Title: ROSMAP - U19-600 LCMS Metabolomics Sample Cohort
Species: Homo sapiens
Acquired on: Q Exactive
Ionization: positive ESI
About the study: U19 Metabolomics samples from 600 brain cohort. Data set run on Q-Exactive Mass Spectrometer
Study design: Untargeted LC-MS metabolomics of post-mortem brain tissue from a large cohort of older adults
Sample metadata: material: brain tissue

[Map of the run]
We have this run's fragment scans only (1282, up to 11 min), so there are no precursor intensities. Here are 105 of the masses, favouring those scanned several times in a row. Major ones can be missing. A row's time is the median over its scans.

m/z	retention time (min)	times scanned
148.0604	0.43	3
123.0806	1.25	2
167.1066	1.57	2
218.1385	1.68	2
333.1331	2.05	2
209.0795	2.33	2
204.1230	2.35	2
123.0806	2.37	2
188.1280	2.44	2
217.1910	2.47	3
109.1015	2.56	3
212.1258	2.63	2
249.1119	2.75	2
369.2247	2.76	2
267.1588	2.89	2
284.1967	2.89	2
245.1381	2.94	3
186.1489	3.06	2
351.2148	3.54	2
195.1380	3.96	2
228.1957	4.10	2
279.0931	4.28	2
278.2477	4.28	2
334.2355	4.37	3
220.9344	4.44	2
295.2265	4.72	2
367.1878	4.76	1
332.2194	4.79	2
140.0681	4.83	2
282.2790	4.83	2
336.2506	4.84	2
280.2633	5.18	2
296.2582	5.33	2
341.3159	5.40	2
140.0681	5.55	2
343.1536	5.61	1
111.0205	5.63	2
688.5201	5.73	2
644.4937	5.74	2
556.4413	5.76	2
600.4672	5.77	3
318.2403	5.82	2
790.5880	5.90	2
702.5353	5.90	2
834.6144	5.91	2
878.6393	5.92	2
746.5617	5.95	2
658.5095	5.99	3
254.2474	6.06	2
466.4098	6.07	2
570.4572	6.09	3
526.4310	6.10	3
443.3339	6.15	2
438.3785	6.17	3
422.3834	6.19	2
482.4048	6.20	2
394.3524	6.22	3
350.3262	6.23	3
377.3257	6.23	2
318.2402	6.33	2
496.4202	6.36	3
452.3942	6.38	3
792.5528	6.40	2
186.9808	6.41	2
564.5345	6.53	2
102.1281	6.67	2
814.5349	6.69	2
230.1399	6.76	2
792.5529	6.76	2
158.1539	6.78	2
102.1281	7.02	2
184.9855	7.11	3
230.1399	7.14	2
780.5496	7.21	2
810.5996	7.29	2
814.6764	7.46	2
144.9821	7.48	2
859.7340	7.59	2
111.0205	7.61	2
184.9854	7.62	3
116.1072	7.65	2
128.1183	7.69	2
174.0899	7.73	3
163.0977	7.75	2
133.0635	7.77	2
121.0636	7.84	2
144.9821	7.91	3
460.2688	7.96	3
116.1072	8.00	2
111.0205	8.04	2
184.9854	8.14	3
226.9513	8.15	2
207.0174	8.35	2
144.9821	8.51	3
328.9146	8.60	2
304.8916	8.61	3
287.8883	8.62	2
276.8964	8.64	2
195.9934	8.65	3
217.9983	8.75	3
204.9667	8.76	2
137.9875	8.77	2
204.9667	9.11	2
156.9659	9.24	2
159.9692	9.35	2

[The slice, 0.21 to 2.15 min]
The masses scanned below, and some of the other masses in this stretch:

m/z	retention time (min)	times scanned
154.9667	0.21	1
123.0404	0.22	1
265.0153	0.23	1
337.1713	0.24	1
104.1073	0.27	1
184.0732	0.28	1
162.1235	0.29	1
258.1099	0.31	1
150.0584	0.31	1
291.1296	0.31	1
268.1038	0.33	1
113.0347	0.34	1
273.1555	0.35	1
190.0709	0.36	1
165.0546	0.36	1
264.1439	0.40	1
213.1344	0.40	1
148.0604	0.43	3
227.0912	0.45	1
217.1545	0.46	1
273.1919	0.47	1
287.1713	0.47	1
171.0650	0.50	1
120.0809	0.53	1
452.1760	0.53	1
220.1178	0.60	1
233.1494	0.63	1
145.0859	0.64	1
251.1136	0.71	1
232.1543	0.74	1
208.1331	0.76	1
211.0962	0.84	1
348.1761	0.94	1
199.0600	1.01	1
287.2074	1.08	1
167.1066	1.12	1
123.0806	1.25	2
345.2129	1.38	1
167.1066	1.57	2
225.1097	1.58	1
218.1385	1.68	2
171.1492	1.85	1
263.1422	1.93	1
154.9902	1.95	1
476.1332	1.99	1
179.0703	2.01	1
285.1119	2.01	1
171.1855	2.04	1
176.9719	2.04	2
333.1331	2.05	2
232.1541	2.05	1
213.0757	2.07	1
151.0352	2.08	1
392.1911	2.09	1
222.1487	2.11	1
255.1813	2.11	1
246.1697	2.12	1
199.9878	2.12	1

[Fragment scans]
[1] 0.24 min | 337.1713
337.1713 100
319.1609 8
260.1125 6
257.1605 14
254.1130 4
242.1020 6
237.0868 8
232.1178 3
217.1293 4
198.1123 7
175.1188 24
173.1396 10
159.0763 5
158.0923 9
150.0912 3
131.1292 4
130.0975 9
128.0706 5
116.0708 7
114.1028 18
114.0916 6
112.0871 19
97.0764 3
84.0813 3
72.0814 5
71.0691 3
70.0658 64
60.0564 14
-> Likely formula C12H24N4O7 ([M+H]+, ion C12H25N4O7+).
Possible structures for C12H24N4O7 [M+H]+ (probability):
  N2-Fructopyranosylarginine, N=C(N)NCCCC(NCC1(O)OCC(O)C(O)C1O)C(=O)O, p=0.22
  NC(N)=NCCCC(NCC(=O)C(O)C(O)C(O)CO)C(=O)O, p=0.09
  NC(N)=NCCCC(NC1C(O)OC(CO)C(O)C1O)C(=O)O, p=0.05
  none of these, p=0.64
Fragment ions:
  m/z 337.1713 C12H25N4O7+ (precursor)
  m/z 319.1609 C12H23N4O6+ (H2O lost)
  m/z 260.1125 C11H18NO6+ (CH7N3O lost)
  m/z 257.1605 C11H21N4O3+ (CH4O4 lost)
  m/z 254.1130 C11H16N3O4+
  m/z 242.1020 C11H16NO5+
  m/z 237.0868 C11H13N2O4+
  m/z 232.1178 C10H18NO5+ (C2H7N3O2 lost)
  m/z 217.1293 C8H17N4O3+ (C4H8O4 lost)
  m/z 198.1123 C10H16NO3+ (C2H9N3O4 lost)
  m/z 175.1188 C6H15N4O2+ (C6H10O5 lost)
  m/z 173.1396 C7H17N4O+ (C5H8O6 lost)
  m/z 159.0763 C6H11N2O3+ (C6H14N2O4 lost)
  m/z 158.0923 C6H12N3O2+ (C6H13NO5 lost)
  m/z 150.0912 C9H12NO+
  m/z 131.1292 C5H15N4+
  m/z 130.0975 C5H12N3O+
  m/z 128.0706 C6H10NO2+
  m/z 116.0708 C5H10NO2+
  m/z 114.1028 C5H12N3+
  m/z 112.0871 C5H10N3+
  m/z 97.0764 C5H9N2+
  m/z 84.0813 C5H10N+
  m/z 72.0814 C4H10N+
  m/z 70.0658 C4H8N+

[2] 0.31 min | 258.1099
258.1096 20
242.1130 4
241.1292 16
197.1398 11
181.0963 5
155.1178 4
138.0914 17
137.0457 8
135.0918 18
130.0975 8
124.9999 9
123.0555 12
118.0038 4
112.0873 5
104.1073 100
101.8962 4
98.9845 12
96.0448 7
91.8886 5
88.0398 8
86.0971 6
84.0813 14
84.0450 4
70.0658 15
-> Ion formula C8H21NO6P+; adduct and structure open.
Fragment ions:
  m/z 258.1096 C8H21NO6P+ (precursor)
  m/z 138.0914 C8H12NO+
  m/z 124.9999 C2H6O4P+ (C6H15NO2 lost)
  m/z 104.1073 C5H14NO+ (C3H7O5P lost)
  m/z 98.9845 H4O4P+ (C8H17NO2 lost)
  m/z 96.0448 C5H6NO+
  m/z 88.0398 C3H6NO2+
  m/z 86.0971 C5H12N+ (C3H9O6P lost)
  m/z 84.0813 C5H10N+
  m/z 84.0450 C4H6NO+
  m/z 70.0658 C4H8N+

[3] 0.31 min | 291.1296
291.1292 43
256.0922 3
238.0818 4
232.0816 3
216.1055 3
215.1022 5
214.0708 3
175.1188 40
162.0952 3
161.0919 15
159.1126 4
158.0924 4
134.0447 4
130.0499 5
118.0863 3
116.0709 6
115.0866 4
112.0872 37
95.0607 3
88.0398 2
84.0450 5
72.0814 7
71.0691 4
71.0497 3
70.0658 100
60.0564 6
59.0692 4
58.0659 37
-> Likely formula C10H18N4O6 ([M+H]+, ion C10H19N4O6+).
Possible structures for C10H18N4O6 [M+H]+ (probability):
  Argininosuccinic acid, N=C(NCCCC(N)C(=O)O)NC(CC(=O)O)C(=O)O, p=0.28
  N=C(N)NCCCC(NC(=O)CC(O)C(=O)O)C(=O)O, p=0.05
  N2-(3-Carboxy-2-hydroxy-1-oxopropyl)arginine, N=C(N)NCCCC(NC(=O)C(O)CC(=O)O)C(=O)O, p=0.04
  none of these, p=0.63
Fragment ions:
  m/z 291.1292 C10H19N4O6+ (precursor)
  m/z 238.0818 C10H12N3O4+ (2 H2O + NH3 lost)
  m/z 215.1022 C9H15N2O4+ (CH4N2O2 lost)
  m/z 175.1188 C6H15N4O2+ (C4H4O4 lost)
  m/z 161.0919 C6H13N2O3+ (C4H6N2O3 lost)
  m/z 158.0924 C6H12N3O2+ (C4H7NO4 lost)
  m/z 130.0499 C5H8NO3+ (C5H11N3O3 lost)
  m/z 116.0709 C5H10NO2+ (C5H9N3O4 lost)
  m/z 112.0872 C5H10N3+ (C5H9NO6 lost)
  m/z 84.0450 C4H6NO+
  m/z 72.0814 C4H10N+
  m/z 70.0658 C4H8N+
  m/z 58.0659 C3H8N+

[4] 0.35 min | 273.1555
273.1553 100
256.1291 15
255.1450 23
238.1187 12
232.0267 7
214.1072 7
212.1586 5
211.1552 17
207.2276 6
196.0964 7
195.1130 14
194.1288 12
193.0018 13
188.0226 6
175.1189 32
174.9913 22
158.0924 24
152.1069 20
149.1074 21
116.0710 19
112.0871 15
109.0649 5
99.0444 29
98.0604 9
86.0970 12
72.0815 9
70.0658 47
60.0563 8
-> Likely formula C11H20N4O4 ([M+H]+, ion C11H21N4O4+). Likely class: Carboxylic acids and derivatives.
Possible structures for C11H20N4O4 [M+H]+ (probability):
  CC(=O)CCC(=O)NC(CCCNC(=N)N)C(=O)O (in silico), p=0.12
  none of these, p=0.88
Fragment ions:
  m/z 273.1553 C11H21N4O4+ (precursor)
  m/z 256.1291 C11H18N3O4+ (NH3 lost)
  m/z 255.1450 C11H19N4O3+ (H2O lost)
  m/z 238.1187 C11H16N3O3+ (H2O + NH3 lost)
  m/z 214.1072 C10H16NO4+ (CH5N3 lost)
  m/z 211.1552 C10H19N4O+ (CH2O3 lost)
  m/z 196.0964 C10H14NO3+ (CH7N3O lost)
  m/z 195.1130 C10H15N2O2+ (CH6N2O2 lost)
  m/z 194.1288 C10H16N3O+ (CH5NO3 lost)
  m/z 175.1189 C6H15N4O2+ (C5H6O2 lost)
  m/z 158.0924 C6H12N3O2+ (C5H9NO2 lost)
  m/z 152.1069 C9H14NO+ (C2H7N3O3 lost)
  m/z 149.1074 C9H13N2+ (C2H8N2O4 lost)
  m/z 116.0710 C5H10NO2+ (C6H11N3O2 lost)
  m/z 112.0871 C5H10N3+ (C6H11NO4 lost)
  m/z 109.0649 C7H9O+ (C4H12N4O3 lost)
  m/z 99.0444 C5H7O2+ (C6H14N4O2 lost)
  m/z 98.0604 C5H8NO+ (C6H13N3O3 lost)
  m/z 86.0970 C5H12N+ (C6H9N3O4 lost)
  m/z 72.0815 C4H10N+
  m/z 70.0658 C4H8N+

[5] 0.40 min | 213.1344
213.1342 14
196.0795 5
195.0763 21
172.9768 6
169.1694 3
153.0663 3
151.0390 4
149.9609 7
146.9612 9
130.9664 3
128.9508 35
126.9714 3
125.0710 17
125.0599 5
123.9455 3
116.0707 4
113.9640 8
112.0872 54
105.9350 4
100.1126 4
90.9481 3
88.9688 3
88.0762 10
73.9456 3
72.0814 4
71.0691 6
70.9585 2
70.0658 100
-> Likely formula C9H16N4O2 ([M+H]+, ion C9H17N4O2+). Likely class: Carboxylic acids and derivatives.
Fragment ions:
  m/z 213.1342 C9H17N4O2+ (precursor)
  m/z 125.0710 C6H9N2O+ (C3H8N2O lost)
  m/z 125.0599 C7H9O2+ (C2H8N4 lost)
  m/z 112.0872 C5H10N3+ (C4H7NO2 lost)
  m/z 88.0762 C4H10NO+ (C5H7N3O lost)
  m/z 70.0658 C4H8N+ (C5H9N3O2 lost)

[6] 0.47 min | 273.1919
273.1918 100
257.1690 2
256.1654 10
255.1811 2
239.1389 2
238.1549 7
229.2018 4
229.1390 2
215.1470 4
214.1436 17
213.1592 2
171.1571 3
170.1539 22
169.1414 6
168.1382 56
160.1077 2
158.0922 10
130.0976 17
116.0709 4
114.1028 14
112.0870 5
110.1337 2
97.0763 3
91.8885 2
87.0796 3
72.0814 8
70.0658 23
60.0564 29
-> Likely formula C12H24N4O3 ([M+H]+, ion C12H25N4O3+). Likely class: Carboxylic acids and derivatives.
Fragment ions:
  m/z 273.1918 C12H25N4O3+ (precursor)
  m/z 256.1654 C12H22N3O3+ (NH3 lost)
  m/z 238.1549 C12H20N3O2+ (H2O + NH3 lost)
  m/z 229.2018 C11H25N4O+ (CO2 lost)
  m/z 214.1436 C11H20NO3+ (CH5N3 lost)
  m/z 170.1539 C10H20NO+ (C2H5N3O2 lost)
  m/z 168.1382 C10H18NO+ (C2H7N3O2 lost)
  m/z 158.0922 C6H12N3O2+ (C6H13NO lost)
  m/z 130.0976 C5H12N3O+ (C7H13NO2 lost)
  m/z 116.0709 C5H10NO2+ (C7H15N3O lost)
  m/z 114.1028 C5H12N3+ (C7H13NO3 lost)
  m/z 112.0870 C5H10N3+ (C7H15NO3 lost)
  m/z 97.0763 C5H9N2+ (C7H16N2O3 lost)
  m/z 72.0814 C4H10N+
  m/z 70.0658 C4H8N+

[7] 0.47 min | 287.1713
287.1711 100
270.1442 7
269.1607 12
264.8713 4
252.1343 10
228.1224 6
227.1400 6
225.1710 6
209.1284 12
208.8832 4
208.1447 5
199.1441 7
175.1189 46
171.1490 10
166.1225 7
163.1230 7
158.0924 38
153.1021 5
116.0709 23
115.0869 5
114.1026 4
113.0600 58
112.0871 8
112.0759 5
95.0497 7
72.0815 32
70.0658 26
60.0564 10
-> Level 3: related to the [M+H]+ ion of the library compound, CCCC=CC(=O)NC(CCCNC(=N)N)C(=O)O, with +O (+15.9949 Da). Formula C12H22N4O4, [M+H]+. The formula is firmer than the structure.
Fragment ions:
  m/z 287.1711 C12H23N4O4+ (precursor)
  m/z 269.1607 C12H21N4O3+ (H2O lost)
  m/z 227.1400 C11H19N2O3+ (CH4N2O lost)
  m/z 209.1284 C11H17N2O2+ (CH6N2O2 lost)
  m/z 208.1447 C11H18N3O+ (CH5NO3 lost)
  m/z 175.1189 C6H15N4O2+ (C6H8O2 lost)
  m/z 166.1225 C10H16NO+ (C2H7N3O3 lost)
  m/z 158.0924 C6H12N3O2+ (C6H11NO2 lost)
  m/z 116.0709 C5H10NO2+ (C7H13N3O2 lost)
  m/z 115.0869 C5H11N2O+ (C7H12N2O3 lost)
  m/z 114.1026 C5H12N3+ (C7H11NO4 lost)
  m/z 113.0600 C6H9O2+ (C6H14N4O2 lost)
  m/z 112.0871 C5H10N3+ (C7H13NO4 lost)
  m/z 95.0497 C6H7O+ (C6H16N4O3 lost)
  m/z 72.0815 C4H10N+
  m/z 70.0658 C4H8N+

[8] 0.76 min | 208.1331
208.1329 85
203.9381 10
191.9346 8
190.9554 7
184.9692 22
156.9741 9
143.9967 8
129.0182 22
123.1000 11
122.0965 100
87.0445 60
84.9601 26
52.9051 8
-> Ion formula C12H18NO2+; adduct and structure open.
Possible structures for C12H18NO2 [M]+ (probability):
  4-(2,4,6-trimethylpyridin-1-ium-1-yl)butanoic acid, Cc1cc(C)[n+](CCCC(=O)O)c(C)c1, p=0.44
  none of these, p=0.56
Fragment ions:
  m/z 208.1329 C12H18NO2+ (precursor)
  m/z 122.0965 C8H12N+ (C4H6O2 lost)
  m/z 87.0445 C4H7O2+ (C8H11N lost)

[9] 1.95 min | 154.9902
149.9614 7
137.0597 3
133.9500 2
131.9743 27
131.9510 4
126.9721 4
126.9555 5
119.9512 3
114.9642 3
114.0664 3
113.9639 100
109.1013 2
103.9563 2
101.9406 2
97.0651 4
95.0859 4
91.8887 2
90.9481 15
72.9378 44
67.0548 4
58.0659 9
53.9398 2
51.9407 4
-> Likely inorganic or metal-containing ion.

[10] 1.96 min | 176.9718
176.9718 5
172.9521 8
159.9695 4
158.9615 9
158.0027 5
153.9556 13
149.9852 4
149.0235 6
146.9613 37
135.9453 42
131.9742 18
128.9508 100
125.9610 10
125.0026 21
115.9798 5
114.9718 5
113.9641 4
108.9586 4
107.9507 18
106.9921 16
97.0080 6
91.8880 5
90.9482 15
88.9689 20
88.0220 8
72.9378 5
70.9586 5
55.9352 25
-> Likely inorganic or metal-containing ion.

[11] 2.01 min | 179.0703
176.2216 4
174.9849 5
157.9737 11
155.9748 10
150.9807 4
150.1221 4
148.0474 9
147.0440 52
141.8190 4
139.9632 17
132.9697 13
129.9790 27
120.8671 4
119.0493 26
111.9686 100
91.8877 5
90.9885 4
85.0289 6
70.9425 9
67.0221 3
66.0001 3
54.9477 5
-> Tentative composition C10H11O3+. Much of the strong signal is not assigned to this ion.

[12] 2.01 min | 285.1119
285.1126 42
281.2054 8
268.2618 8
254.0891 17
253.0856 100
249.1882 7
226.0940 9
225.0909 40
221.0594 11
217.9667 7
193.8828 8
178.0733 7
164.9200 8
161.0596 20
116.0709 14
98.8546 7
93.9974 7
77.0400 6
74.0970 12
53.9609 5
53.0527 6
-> Tentative composition C17H17O4+. A better scan would help confirm this.
Fragment ions:
  m/z 285.1126 C17H17O4+ (precursor)
  m/z 253.0856 C16H13O3+ (CH4O lost)
  m/z 225.0909 C15H13O2+ (C2H4O2 lost)
  m/z 221.0594 C15H9O2+
  m/z 161.0596 C10H9O2+ (C7H8O2 lost)

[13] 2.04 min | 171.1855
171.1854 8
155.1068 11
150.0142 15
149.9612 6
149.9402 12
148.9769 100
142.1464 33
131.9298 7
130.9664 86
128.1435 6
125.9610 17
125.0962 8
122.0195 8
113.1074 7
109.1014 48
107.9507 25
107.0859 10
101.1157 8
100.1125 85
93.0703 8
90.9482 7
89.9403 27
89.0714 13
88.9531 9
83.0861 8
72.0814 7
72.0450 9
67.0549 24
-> Ion formula C10H23N2+; adduct and structure open. A better scan would help confirm this. Much of the strong signal is not assigned to this ion.

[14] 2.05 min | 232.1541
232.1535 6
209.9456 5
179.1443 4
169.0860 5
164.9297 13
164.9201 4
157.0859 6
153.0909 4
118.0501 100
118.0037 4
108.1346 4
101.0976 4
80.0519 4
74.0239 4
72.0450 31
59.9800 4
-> Tentative composition C11H22NO4+.
Fragment ions:
  m/z 232.1535 C11H22NO4+ (precursor)
  m/z 169.0860 C9H13O3+
  m/z 157.0859 C8H13O3+ (C3H9NO lost)
  m/z 153.0909 C9H13O2+
  m/z 118.0501 C4H8NO3+ (C7H14O lost)
  m/z 74.0239 C2H4NO2+ (C9H18O2 lost)
  m/z 72.0450 C3H6NO+ (C8H16O3 lost)

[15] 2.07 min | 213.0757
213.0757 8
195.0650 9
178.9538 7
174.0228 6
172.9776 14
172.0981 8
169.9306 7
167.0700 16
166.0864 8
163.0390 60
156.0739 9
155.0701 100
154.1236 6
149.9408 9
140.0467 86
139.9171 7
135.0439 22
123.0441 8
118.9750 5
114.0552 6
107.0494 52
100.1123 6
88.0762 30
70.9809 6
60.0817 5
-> [M+H]+ of C10H12O5, probably Danielone, COc1cc(C(=O)CO)cc(OC)c1O. Likely class: Organooxygen compounds.
Possible structures for C10H12O5 [M+H]+ (probability):
  Danielone, COc1cc(C(=O)CO)cc(OC)c1O, p=0.73
  none of these, p=0.27
Fragment ions:
  m/z 213.0757 C10H13O5+ (precursor)
  m/z 195.0650 C10H11O4+ (H2O lost)
  m/z 167.0700 C9H11O3+ (CH2O2 lost)
  m/z 163.0390 C9H7O3+
  m/z 155.0701 C8H11O3+ from *c1cc(OC)c(O)c(OC)c1
  m/z 140.0467 C7H8O3+•
  m/z 135.0439 C8H7O2+ methylenedioxybenzyl or methoxybenzoyl
  m/z 123.0441 C7H7O2+ (C3H6O3 lost)
  m/z 107.0494 C7H7O+ (C3H6O4 lost)

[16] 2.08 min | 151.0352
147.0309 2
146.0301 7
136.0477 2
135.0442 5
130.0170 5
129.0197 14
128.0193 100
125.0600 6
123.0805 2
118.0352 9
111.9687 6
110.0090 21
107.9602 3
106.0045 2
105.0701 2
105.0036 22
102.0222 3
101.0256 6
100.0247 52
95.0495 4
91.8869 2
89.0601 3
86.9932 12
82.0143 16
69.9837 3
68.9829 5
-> Reads as magnesium adduct ion (MgC5H7N2O2+).

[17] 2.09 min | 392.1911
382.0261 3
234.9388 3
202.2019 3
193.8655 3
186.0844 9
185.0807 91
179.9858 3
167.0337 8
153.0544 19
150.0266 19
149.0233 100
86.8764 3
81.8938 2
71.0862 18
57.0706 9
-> Tentative composition C17H30NO9+.
Fragment ions:
  m/z 185.0807 C9H13O4+
  m/z 167.0337 C8H7O4+
  m/z 153.0544 C8H9O3+
  m/z 149.0233 C8H5O3+
  m/z 71.0862 C5H11+
  m/z 57.0706 C4H9+

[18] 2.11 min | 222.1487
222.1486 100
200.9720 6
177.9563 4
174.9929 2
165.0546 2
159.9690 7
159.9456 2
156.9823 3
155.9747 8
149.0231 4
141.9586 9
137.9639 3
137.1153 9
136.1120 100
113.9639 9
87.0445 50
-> Tentative composition C13H20NO2+.
Fragment ions:
  m/z 222.1486 C13H20NO2+ (precursor)
  m/z 136.1120 C9H14N+ (C4H6O2 lost)
  m/z 87.0445 C4H7O2+ (C9H13N lost)

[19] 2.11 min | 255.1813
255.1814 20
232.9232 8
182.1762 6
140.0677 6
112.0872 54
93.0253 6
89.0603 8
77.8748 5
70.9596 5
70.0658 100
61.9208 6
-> Ion formula C12H23N4O2+; adduct and structure open. This ion alone may not settle the call.
Fragment ions:
  m/z 255.1814 C12H23N4O2+ (precursor)
  m/z 112.0872 C5H10N3+ (C7H13NO2 lost)
  m/z 70.0658 C4H8N+ (C8H15N3O2 lost)

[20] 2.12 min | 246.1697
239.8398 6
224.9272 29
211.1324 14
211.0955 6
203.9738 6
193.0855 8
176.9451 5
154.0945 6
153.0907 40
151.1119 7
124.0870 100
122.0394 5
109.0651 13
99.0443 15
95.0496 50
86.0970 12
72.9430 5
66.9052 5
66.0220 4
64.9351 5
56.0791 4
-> Likely formula C12H20O4 ([M+NH4]+, ion C12H24NO4+).
Fragment ions:
  m/z 211.1324 C12H19O3+ (H2O + NH3 lost)
  m/z 153.0907 C9H13O2+
  m/z 151.1119 C10H15O+
  m/z 109.0651 C7H9O+
  m/z 99.0443 C5H7O2+ (C7H17NO2 lost)
  m/z 95.0496 C6H7O+

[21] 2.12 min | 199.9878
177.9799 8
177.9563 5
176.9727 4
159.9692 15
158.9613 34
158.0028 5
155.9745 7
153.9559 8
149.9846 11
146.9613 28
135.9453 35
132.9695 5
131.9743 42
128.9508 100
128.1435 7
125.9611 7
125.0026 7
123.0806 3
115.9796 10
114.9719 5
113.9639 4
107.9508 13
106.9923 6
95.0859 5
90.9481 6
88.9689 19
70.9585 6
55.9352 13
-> Likely inorganic or metal-containing ion.

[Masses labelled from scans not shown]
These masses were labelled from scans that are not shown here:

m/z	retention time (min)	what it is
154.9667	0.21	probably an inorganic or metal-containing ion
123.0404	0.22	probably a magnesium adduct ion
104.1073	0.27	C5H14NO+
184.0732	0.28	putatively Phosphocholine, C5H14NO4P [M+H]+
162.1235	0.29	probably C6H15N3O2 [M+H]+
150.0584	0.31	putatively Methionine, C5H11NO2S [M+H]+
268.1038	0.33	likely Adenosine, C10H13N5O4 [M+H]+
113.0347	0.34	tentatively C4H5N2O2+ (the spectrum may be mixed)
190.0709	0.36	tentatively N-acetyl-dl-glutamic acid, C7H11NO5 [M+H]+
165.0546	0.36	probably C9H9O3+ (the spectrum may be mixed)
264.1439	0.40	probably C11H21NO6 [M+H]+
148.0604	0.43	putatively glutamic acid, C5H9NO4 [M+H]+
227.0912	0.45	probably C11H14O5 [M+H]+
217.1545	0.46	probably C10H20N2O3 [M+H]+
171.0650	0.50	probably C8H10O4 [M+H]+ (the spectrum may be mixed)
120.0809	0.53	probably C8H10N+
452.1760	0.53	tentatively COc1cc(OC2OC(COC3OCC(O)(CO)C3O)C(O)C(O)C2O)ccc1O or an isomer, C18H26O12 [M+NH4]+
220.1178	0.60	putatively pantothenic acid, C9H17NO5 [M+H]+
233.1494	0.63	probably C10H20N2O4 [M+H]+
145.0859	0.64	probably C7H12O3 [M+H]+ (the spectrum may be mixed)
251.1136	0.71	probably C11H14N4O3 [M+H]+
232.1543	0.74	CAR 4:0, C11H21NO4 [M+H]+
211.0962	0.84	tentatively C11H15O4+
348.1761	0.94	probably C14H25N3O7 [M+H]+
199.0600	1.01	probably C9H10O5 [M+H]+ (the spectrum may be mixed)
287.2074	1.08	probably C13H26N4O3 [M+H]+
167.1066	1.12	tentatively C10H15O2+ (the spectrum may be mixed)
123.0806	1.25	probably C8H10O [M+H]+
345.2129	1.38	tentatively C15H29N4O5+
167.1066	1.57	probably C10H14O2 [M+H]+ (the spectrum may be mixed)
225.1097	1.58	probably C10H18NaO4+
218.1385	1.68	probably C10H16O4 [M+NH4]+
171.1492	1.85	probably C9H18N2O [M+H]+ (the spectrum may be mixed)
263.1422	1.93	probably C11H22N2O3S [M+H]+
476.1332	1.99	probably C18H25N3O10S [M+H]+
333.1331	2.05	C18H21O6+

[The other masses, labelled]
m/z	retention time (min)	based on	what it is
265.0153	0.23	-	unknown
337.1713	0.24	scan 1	probably C12H24N4O7 [M+H]+
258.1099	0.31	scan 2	C8H21NO6P+
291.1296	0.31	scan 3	probably C10H18N4O6 [M+H]+
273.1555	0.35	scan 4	probably C11H20N4O4 [M+H]+
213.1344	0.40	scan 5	probably C9H16N4O2 [M+H]+
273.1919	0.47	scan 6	probably C12H24N4O3 [M+H]+
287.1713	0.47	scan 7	probably C12H22N4O4 [M+H]+
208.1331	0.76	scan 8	C12H18NO2+
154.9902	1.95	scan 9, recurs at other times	probably an inorganic or metal-containing ion (perhaps background, or a peak's tail)
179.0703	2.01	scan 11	tentatively C10H11O3+ (the spectrum may be mixed)
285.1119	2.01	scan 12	tentatively C17H17O4+
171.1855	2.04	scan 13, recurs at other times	probably C10H23N2+ (the spectrum may be mixed) (perhaps background, or a peak's tail)
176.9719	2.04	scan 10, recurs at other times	probably an inorganic or metal-containing ion (perhaps background, or a peak's tail)
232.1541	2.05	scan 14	tentatively C11H22NO4+
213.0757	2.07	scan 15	likely Danielone, C10H12O5 [M+H]+
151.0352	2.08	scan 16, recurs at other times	probably a magnesium adduct ion (perhaps background, or a peak's tail)
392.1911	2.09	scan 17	tentatively C17H30NO9+
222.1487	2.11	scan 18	tentatively C13H20NO2+
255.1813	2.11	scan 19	probably C12H23N4O2+
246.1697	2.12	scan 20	probably C12H20O4 [M+NH4]+
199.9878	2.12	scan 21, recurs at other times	probably an inorganic or metal-containing ion (perhaps background, or a peak's tail)